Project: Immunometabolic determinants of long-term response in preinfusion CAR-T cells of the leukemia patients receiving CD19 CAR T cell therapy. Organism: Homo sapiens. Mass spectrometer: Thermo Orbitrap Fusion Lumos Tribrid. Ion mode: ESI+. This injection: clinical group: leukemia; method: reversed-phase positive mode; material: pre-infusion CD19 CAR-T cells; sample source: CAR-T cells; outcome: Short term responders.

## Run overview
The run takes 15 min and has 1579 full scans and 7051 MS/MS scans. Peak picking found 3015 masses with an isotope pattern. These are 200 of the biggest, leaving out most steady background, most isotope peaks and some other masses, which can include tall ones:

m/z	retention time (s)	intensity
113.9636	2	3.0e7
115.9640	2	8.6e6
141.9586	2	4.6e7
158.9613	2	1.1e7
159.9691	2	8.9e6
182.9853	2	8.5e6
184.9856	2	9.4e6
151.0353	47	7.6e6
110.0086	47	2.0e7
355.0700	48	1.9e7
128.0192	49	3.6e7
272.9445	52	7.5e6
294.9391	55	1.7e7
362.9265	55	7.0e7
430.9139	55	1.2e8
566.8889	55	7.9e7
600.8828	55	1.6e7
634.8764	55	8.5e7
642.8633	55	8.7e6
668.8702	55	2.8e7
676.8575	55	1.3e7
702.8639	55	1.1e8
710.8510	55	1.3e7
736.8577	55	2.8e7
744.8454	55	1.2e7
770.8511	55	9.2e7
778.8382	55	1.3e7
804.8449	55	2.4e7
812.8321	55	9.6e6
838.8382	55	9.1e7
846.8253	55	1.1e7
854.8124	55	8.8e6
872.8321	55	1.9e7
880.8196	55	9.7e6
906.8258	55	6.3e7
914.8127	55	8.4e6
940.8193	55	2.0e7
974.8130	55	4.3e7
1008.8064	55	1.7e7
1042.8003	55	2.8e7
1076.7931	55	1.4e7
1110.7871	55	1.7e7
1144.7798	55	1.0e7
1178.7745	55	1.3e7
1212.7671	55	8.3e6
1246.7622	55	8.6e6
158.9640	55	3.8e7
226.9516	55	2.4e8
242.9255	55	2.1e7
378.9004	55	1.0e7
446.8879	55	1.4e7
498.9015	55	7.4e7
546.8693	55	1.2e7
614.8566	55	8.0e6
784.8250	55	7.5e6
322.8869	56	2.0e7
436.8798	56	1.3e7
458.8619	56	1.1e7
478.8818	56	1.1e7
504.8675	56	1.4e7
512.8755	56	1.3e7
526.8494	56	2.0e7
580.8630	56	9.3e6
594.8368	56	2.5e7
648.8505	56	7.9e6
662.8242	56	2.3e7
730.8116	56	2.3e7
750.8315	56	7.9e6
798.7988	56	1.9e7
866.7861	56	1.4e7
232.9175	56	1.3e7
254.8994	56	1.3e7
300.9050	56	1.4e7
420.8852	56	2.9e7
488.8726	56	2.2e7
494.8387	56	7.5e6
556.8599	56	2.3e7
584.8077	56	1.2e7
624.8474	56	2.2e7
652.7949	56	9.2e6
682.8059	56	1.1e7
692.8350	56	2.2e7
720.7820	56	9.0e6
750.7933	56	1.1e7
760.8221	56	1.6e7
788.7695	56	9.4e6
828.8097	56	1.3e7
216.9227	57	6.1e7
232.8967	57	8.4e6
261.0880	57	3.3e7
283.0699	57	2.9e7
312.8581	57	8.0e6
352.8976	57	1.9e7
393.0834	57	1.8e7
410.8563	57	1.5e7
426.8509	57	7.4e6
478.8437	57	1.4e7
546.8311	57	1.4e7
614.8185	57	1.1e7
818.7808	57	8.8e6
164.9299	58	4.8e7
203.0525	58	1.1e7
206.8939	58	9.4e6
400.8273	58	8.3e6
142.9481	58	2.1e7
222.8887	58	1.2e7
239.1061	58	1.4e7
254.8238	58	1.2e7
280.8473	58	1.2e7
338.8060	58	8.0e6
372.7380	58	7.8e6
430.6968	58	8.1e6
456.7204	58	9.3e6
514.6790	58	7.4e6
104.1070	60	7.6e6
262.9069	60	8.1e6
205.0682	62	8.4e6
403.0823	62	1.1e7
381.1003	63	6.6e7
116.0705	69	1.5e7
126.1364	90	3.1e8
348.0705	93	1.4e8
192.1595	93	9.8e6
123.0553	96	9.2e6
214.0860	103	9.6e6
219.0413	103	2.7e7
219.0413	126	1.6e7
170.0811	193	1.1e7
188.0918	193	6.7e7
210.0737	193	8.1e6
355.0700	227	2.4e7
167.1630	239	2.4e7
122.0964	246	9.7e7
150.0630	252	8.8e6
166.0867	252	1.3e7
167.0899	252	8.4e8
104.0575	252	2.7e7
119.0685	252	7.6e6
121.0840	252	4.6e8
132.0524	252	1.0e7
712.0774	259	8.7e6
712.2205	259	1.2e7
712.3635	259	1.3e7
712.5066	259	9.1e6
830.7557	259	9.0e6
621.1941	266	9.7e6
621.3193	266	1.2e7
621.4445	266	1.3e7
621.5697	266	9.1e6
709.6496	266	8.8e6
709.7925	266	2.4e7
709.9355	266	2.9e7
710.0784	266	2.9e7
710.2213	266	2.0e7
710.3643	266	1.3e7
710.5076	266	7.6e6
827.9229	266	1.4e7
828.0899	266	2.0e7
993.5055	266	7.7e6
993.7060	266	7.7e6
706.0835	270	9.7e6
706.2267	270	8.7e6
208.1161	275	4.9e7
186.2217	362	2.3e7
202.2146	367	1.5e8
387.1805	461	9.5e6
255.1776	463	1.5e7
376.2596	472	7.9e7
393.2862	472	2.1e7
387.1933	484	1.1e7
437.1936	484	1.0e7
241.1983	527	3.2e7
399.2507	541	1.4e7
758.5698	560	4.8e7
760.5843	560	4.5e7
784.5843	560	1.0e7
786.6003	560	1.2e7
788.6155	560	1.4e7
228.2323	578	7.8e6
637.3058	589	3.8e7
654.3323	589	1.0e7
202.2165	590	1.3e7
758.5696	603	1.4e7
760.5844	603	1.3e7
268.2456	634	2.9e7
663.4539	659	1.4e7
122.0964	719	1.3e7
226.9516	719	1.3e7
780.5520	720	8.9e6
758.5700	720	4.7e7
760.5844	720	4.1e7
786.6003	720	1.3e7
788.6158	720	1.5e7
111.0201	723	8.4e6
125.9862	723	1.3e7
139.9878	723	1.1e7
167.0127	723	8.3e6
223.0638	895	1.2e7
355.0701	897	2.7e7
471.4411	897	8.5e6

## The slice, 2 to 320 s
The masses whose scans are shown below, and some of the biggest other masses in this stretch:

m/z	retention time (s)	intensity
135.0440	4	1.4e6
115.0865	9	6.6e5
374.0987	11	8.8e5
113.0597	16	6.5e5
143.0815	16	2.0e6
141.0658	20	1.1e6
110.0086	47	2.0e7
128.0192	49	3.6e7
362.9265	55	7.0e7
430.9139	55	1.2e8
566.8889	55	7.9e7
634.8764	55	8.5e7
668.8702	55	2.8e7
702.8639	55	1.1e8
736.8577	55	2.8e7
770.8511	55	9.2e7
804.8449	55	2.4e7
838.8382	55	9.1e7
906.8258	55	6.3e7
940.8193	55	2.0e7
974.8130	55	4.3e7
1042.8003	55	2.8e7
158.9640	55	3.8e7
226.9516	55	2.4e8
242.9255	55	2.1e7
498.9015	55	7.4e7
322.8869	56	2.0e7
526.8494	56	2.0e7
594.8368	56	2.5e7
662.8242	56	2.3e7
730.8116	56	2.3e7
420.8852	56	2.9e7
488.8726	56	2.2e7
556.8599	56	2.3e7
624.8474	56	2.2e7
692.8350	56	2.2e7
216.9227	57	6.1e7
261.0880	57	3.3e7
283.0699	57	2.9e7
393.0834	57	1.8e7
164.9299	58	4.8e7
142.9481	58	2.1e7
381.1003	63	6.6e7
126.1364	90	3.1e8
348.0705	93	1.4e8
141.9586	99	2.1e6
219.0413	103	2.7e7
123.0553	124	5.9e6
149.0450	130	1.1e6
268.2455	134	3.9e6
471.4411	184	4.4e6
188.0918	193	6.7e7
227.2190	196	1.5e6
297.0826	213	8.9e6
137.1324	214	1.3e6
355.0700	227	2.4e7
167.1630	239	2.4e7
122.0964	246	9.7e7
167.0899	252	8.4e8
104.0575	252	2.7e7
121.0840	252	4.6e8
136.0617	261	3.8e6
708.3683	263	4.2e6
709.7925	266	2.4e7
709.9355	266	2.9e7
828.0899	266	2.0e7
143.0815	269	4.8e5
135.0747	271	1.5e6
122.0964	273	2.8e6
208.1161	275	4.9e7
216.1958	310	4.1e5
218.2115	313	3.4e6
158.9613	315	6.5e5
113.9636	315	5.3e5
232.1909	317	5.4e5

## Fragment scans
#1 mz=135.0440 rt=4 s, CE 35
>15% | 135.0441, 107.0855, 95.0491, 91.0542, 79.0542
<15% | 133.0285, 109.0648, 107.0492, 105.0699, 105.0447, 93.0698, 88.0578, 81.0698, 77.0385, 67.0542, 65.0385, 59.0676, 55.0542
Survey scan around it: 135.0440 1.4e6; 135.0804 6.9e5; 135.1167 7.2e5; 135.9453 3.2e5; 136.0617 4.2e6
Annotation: The ion is C8H7O2+. (p = 1.00).
Ranked candidates: 12% 2-(hydroxymethyl)benzoic acid, O=C(O)c1ccccc1CO as [M+H-H2O]+; 5% Phthalide, O=C1OCc2ccccc21 as [M+H]+; 83% not listed
Peak formulas, by exact mass: 135.0441: C8H7O2+ (precursor); 107.0492: C7H7O+; 91.0542: C7H7+; 79.0542: C6H7+; 77.0385: C6H5+; 65.0385: C5H5+

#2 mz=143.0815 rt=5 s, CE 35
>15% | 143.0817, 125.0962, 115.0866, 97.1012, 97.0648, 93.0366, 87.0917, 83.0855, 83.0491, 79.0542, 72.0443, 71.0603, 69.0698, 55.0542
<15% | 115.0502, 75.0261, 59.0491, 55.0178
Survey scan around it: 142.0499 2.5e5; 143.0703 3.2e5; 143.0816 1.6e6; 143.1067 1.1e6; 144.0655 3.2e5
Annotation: The ion is C6H11N2O2+. (p = 0.99).
Ranked candidates for C6H10N2O2 [M+H]+: 30% piperazine-1,4-dicarbaldehyde, O=CN1CCN(C=O)CC1; 6% Cyclo(-Ala-Ala), CC1NC(=O)C(C)NC1=O; 4% 3-methyl-2-oxopiperazine-1-carbaldehyde, CC1NCCN(C=O)C1=O; 3% 2-oxo-2-piperazin-1-ylacetaldehyde, O=CC(=O)N1CCNCC1; 3% 1-ethylpiperazine-2,3-dione, CCN1CCNC(=O)C1=O; 54% not listed
Peak formulas, by exact mass: 143.0817: C6H11N2O2+ (precursor); 115.0866: C5H11N2O+; 115.0502: C4H7N2O2+; 87.0917: C4H11N2+; 83.0491: C5H7O+; 72.0443: C3H6NO+; 71.0603: C3H7N2+; 69.0698: C5H9+; 59.0491: C3H7O+; 55.0542: C4H7+; 55.0178: C3H3O+

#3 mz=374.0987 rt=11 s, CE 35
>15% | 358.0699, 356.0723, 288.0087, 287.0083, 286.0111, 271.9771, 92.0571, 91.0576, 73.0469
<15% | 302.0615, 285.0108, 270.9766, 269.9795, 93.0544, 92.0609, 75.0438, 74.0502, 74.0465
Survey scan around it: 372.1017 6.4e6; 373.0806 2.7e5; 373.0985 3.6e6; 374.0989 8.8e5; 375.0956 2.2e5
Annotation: Fragments with one fitting formula: 93.0544 C3H9O3+, 75.0438 C3H7O2+.

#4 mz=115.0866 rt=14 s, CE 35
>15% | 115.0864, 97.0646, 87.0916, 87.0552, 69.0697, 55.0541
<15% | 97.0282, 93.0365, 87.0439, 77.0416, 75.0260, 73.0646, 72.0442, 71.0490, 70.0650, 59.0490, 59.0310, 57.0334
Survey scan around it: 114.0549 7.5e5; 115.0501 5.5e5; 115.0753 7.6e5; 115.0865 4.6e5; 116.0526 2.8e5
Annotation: C5H11N2O+; most likely C5H10N2O as [M+H]+. No structure assigned. (p = 0.94).
Ranked candidates for C5H10N2O [M+H]+: 13% 1-piperazinecarboxaldehyde, O=CN1CCNCC1; 87% not listed
Peak formulas, by exact mass: 115.0864: C5H11N2O+ (precursor); 87.0916: C4H11N2+; 87.0552: C3H7N2O+; 73.0646: C4H9O+; 72.0442: C3H6NO+; 71.0490: C4H7O+; 70.0650: C4H8N+; 59.0490: C3H7O+; 57.0334: C3H5O+; 55.0541: C4H7+

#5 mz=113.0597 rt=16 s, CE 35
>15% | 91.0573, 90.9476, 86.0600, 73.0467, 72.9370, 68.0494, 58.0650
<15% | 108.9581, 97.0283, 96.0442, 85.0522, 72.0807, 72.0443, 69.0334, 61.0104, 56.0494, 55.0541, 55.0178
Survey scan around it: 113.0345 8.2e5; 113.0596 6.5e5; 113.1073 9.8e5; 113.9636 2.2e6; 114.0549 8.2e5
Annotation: Tentative composition C6H9O2+. Much of the strong signal is not assigned to this ion. The spectrum may be mixed.

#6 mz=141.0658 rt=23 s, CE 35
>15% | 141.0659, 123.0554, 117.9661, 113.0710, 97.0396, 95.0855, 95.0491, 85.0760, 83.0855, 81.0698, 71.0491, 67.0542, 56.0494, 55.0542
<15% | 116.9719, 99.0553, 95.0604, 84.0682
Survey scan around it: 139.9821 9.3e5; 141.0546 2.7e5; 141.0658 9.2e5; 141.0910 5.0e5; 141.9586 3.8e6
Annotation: The ion is C6H9N2O2+. (p = 0.95).
Peak formulas, by exact mass: 141.0659: C6H9N2O2+ (precursor); 123.0554: C6H7N2O+; 113.0710: C5H9N2O+; 99.0553: C4H7N2O+; 97.0396: C4H5N2O+; 95.0604: C5H7N2+; 85.0760: C4H9N2+; 71.0491: C4H7O+; 67.0542: C5H7+; 56.0494: C3H6N+; 55.0542: C4H7+

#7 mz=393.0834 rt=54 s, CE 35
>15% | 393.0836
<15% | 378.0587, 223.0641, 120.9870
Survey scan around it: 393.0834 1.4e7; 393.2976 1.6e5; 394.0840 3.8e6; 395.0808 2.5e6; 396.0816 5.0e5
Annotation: Reads as inorganic or metal-containing ion. This scan alone may not settle the call. (p = 0.78)

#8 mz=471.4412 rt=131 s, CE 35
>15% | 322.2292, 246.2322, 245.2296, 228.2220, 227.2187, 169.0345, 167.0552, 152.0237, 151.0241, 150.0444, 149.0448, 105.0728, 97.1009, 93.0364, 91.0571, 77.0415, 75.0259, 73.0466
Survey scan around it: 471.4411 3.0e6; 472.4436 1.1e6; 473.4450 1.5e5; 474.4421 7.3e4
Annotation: Fragments with one fitting formula: 97.1009 C7H13+.

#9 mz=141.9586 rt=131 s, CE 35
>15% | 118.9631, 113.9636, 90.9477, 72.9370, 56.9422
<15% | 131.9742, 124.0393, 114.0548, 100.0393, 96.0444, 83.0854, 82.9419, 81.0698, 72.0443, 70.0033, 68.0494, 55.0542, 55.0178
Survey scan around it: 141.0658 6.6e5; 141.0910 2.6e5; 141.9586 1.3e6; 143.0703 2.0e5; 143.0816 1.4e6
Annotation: Reads as iron adduct ion (FeC3H4NO2+). (p = 0.97)

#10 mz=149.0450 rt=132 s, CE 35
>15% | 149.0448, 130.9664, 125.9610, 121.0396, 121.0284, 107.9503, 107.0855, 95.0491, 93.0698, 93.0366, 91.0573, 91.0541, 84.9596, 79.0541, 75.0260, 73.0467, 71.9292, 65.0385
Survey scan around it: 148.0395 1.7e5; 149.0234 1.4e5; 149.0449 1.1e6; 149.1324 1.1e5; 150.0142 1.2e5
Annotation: Tentative composition C5H9O5+. The call may need more than this one scan. Much of the strong signal is not assigned to this ion.

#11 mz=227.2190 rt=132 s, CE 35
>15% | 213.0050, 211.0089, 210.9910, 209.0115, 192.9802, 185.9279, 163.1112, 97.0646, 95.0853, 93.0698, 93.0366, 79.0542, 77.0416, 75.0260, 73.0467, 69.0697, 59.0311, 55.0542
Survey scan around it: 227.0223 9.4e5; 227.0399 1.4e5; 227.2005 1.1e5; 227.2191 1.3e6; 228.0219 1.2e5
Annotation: Not annotated. The spectrum may be mixed.

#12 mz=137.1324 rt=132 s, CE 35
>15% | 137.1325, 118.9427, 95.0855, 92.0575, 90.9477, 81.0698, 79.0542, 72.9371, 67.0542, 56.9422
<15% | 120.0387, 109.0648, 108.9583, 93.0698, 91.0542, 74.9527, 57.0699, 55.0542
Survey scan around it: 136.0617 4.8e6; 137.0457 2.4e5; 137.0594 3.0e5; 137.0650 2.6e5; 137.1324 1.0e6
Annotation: The ion is C10H17+. The spectrum may be mixed.

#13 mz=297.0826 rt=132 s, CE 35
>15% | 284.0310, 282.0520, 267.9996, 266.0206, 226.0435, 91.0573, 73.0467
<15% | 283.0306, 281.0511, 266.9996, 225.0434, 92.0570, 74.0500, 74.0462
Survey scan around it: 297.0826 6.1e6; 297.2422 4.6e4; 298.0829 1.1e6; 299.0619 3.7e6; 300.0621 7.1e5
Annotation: Reads as metal adduct ion. (p = 0.81)

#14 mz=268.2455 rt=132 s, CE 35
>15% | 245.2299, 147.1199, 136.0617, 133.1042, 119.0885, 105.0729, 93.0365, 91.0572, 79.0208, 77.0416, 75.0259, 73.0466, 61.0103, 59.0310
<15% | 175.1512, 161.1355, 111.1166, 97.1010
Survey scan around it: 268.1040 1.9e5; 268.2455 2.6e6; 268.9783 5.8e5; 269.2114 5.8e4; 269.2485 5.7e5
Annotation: No confident match or formula.

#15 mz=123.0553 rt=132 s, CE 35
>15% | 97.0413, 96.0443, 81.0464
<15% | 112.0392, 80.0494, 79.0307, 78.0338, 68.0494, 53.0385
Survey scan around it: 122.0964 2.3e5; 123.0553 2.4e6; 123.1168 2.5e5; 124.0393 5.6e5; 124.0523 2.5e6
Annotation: The ion is C6H7N2O+. Much of the strong signal is not assigned to this ion.

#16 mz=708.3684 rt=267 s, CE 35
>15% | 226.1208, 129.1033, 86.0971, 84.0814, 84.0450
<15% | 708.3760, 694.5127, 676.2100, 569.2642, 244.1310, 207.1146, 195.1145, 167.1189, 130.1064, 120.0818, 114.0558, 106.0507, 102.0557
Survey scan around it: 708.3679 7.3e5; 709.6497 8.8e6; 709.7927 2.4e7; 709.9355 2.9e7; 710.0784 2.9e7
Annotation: Fragments with one fitting formula: 84.0814 C5H10N+, 84.0450 C4H6NO+. Often a marker: 84.0814 (lysine or pipecolate immonium), 84.0450 (glutamate or glutamine fragment); isomers are possible. The spectrum may be mixed.

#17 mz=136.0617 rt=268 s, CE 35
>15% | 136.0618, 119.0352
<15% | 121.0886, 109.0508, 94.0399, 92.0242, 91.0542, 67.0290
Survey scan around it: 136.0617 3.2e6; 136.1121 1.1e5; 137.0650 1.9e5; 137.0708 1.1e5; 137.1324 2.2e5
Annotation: [M+H]+ of Adenine (C5H5N5); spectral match. Nc1ncnc2[nH]cnc12.
Peak formulas, by exact mass: 136.0618: C5H6N5+ (precursor); 119.0352: C5H3N4+; 109.0508: C4H5N4+; 94.0399: C4H4N3+; 92.0242: C4H2N3+; 67.0290: C3H3N2+

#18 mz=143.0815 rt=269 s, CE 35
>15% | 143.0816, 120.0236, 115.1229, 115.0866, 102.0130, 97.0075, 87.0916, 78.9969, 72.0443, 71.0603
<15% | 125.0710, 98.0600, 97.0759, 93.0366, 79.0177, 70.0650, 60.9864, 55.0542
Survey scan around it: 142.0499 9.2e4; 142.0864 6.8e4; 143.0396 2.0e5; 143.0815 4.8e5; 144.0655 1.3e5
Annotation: The ion is C6H11N2O2+. (p = 0.98).
Ranked candidates for C6H10N2O2 [M+H]+: 17% piperazine-1,4-dicarbaldehyde, O=CN1CCN(C=O)CC1; 9% 2-methyl-3-oxopiperazine-1-carbaldehyde, CC1C(=O)NCCN1C=O; 4% Cyclo(-Ala-Ala), CC1NC(=O)C(C)NC1=O; 70% not listed
Peak formulas, by exact mass: 143.0816: C6H11N2O2+ (precursor); 125.0710: C6H9N2O+; 115.0866: C5H11N2O+; 98.0600: C5H8NO+; 97.0759: C5H9N2+; 87.0916: C4H11N2+; 79.0177: C5H3O+; 72.0443: C3H6NO+; 71.0603: C3H7N2+; 70.0650: C4H8N+; 55.0542: C4H7+

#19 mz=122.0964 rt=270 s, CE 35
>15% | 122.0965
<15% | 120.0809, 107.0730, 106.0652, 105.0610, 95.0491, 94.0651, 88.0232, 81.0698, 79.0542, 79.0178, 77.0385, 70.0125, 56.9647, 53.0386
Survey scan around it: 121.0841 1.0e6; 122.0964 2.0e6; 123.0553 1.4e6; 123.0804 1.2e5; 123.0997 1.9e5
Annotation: The ion is C8H12N+. (p = 0.96). Likely class: Pyridines and derivatives.
Peak formulas, by exact mass: 122.0965: C8H12N+ (precursor); 107.0730: C7H9N+•; 106.0652: C7H8N+; 94.0651: C6H8N+; 81.0698: C6H9+; 79.0542: C6H7+; 77.0385: C6H5+; 53.0386: C4H5+

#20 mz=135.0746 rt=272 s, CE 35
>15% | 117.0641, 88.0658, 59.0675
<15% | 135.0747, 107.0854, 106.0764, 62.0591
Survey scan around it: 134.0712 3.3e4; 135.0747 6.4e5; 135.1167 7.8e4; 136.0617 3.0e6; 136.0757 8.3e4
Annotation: Mass differences fit H2O to 117.0641.

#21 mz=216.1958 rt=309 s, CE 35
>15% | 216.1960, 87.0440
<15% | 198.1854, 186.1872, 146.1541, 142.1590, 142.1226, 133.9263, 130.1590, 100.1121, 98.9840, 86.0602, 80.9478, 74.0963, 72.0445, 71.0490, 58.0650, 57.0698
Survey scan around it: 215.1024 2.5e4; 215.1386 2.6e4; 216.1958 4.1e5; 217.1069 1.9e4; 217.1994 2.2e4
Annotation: The ion is C12H26NO2+. (p = 1.00).
Peak formulas, by exact mass: 216.1960: C12H26NO2+ (precursor); 198.1854: C12H24NO+; 146.1541: C8H20NO+; 142.1590: C9H20N+; 142.1226: C8H16NO+; 130.1590: C8H20N+; 100.1121: C6H14N+; 87.0440: C4H7O2+; 86.0602: C4H8NO+; 74.0963: C4H12N+; 72.0445: C3H6NO+; 71.0490: C4H7O+; 58.0650: C3H8N+; 57.0698: C4H9+

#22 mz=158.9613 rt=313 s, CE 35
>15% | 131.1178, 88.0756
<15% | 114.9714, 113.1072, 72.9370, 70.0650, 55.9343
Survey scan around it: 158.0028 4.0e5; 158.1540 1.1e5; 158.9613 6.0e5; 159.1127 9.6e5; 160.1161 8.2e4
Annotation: Reads as iron adduct ion (FeC3H5NO3+). This scan alone may not settle the call. (p = 0.95) The spectrum may be mixed.

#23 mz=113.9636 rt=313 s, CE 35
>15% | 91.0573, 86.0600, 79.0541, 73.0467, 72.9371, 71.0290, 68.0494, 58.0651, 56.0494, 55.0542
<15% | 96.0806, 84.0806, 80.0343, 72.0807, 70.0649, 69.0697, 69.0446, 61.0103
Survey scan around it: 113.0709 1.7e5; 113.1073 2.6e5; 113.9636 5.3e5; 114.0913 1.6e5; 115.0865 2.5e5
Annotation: Not annotated.

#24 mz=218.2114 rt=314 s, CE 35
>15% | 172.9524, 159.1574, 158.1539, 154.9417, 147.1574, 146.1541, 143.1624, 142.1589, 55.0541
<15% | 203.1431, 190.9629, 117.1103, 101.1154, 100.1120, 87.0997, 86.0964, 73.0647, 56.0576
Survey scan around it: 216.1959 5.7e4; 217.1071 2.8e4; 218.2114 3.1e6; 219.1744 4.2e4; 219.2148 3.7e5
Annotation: The ion is C12H28NO2+. This scan alone may not settle the call. Much of the strong signal is not assigned to this ion.

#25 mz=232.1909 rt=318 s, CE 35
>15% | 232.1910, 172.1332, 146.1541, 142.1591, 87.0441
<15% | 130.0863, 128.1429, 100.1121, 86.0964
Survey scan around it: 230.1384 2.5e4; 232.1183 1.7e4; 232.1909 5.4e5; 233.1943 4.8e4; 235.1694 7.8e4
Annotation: C12H26NO3+; most likely C12H25NO3 as [M+H]+. No structure assigned. (p = 0.93).
Ranked candidates for C12H25NO3 [M+H]+: 18% CCCC[N+]([O-])(CCCC)CCCC(=O)O (in silico); 82% not listed
Peak formulas, by exact mass: 232.1910: C12H26NO3+ (precursor); 172.1332: C9H18NO2+; 146.1541: C8H20NO+; 142.1591: C9H20N+; 130.0863: C6H12NO2+; 128.1429: C8H18N+; 100.1121: C6H14N+; 87.0441: C4H7O2+; 86.0964: C5H12N+

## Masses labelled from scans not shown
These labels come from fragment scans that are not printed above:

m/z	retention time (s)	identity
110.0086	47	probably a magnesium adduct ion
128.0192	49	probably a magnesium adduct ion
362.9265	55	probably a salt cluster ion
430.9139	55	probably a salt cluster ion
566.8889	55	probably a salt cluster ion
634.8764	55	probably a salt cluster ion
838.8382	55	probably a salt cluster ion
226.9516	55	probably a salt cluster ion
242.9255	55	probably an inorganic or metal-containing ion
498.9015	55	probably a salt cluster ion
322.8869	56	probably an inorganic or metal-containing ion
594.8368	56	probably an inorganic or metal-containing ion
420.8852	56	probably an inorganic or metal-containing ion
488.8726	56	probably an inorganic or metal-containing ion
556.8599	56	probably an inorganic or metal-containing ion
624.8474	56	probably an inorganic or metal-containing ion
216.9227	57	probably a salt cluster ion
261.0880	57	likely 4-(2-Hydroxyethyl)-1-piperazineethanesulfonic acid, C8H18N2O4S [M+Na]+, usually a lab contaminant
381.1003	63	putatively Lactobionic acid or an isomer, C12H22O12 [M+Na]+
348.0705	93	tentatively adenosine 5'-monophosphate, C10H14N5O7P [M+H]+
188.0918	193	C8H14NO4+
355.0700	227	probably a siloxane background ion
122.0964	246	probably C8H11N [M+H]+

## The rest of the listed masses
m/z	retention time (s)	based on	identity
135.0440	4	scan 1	C8H7O2+
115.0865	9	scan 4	probably C5H10N2O [M+H]+
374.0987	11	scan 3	no label
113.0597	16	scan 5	tentatively C6H9O2+ (the spectrum may be mixed)
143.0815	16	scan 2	C6H11N2O2+
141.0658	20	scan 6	C6H9N2O2+
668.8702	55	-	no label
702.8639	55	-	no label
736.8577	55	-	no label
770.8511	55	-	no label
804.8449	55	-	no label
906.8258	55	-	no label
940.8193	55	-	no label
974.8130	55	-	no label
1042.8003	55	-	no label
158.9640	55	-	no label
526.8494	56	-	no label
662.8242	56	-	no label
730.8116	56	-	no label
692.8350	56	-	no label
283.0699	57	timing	probably [M+2Na-H]+ of the molecule that gives 261.0880 (C8H18N2O4S), usually a lab contaminant
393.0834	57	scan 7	probably an inorganic or metal-containing ion
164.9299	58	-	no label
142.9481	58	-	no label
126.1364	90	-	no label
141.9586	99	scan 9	probably an iron adduct ion
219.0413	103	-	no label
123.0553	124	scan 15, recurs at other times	probably C6H7N2O+ (the spectrum may be mixed) (perhaps background, or a peak's tail)
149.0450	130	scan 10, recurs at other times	tentatively C5H9O5+ (the spectrum may be mixed) (perhaps background, or a peak's tail)
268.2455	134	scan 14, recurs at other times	no label (perhaps background, or a peak's tail)
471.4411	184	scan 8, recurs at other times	no label (perhaps background, or a peak's tail)
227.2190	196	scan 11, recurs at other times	no label (perhaps background, or a peak's tail)
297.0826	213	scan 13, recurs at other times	probably a metal adduct ion (perhaps background, or a peak's tail)
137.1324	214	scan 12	probably C10H17+ (the spectrum may be mixed)
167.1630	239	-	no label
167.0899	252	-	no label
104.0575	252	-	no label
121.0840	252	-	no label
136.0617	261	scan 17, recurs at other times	putatively Adenine, C5H5N5 [M+H]+ (perhaps background, or a peak's tail)
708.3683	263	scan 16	no label
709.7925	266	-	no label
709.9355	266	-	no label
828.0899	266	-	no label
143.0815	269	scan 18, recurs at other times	C6H11N2O2+ (perhaps background, or a peak's tail)
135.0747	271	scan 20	no label
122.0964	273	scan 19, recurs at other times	C8H12N+ (perhaps background, or a peak's tail)
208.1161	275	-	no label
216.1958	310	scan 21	C12H26NO2+
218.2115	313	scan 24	probably C12H28NO2+ (the spectrum may be mixed)
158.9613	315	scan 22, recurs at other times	probably an iron adduct ion (perhaps background, or a peak's tail)
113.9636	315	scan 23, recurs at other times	no label (perhaps background, or a peak's tail)
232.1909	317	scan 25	probably C12H25NO3 [M+H]+

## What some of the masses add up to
- At 57 s, 2 masses probably come from one molecule, likely 4-(2-Hydroxyethyl)-1-piperazineethanesulfonic acid (C8H18N2O4S), usually a lab contaminant: 261.0880 [M+Na]+ and 283.0699 [M+2Na-H]+.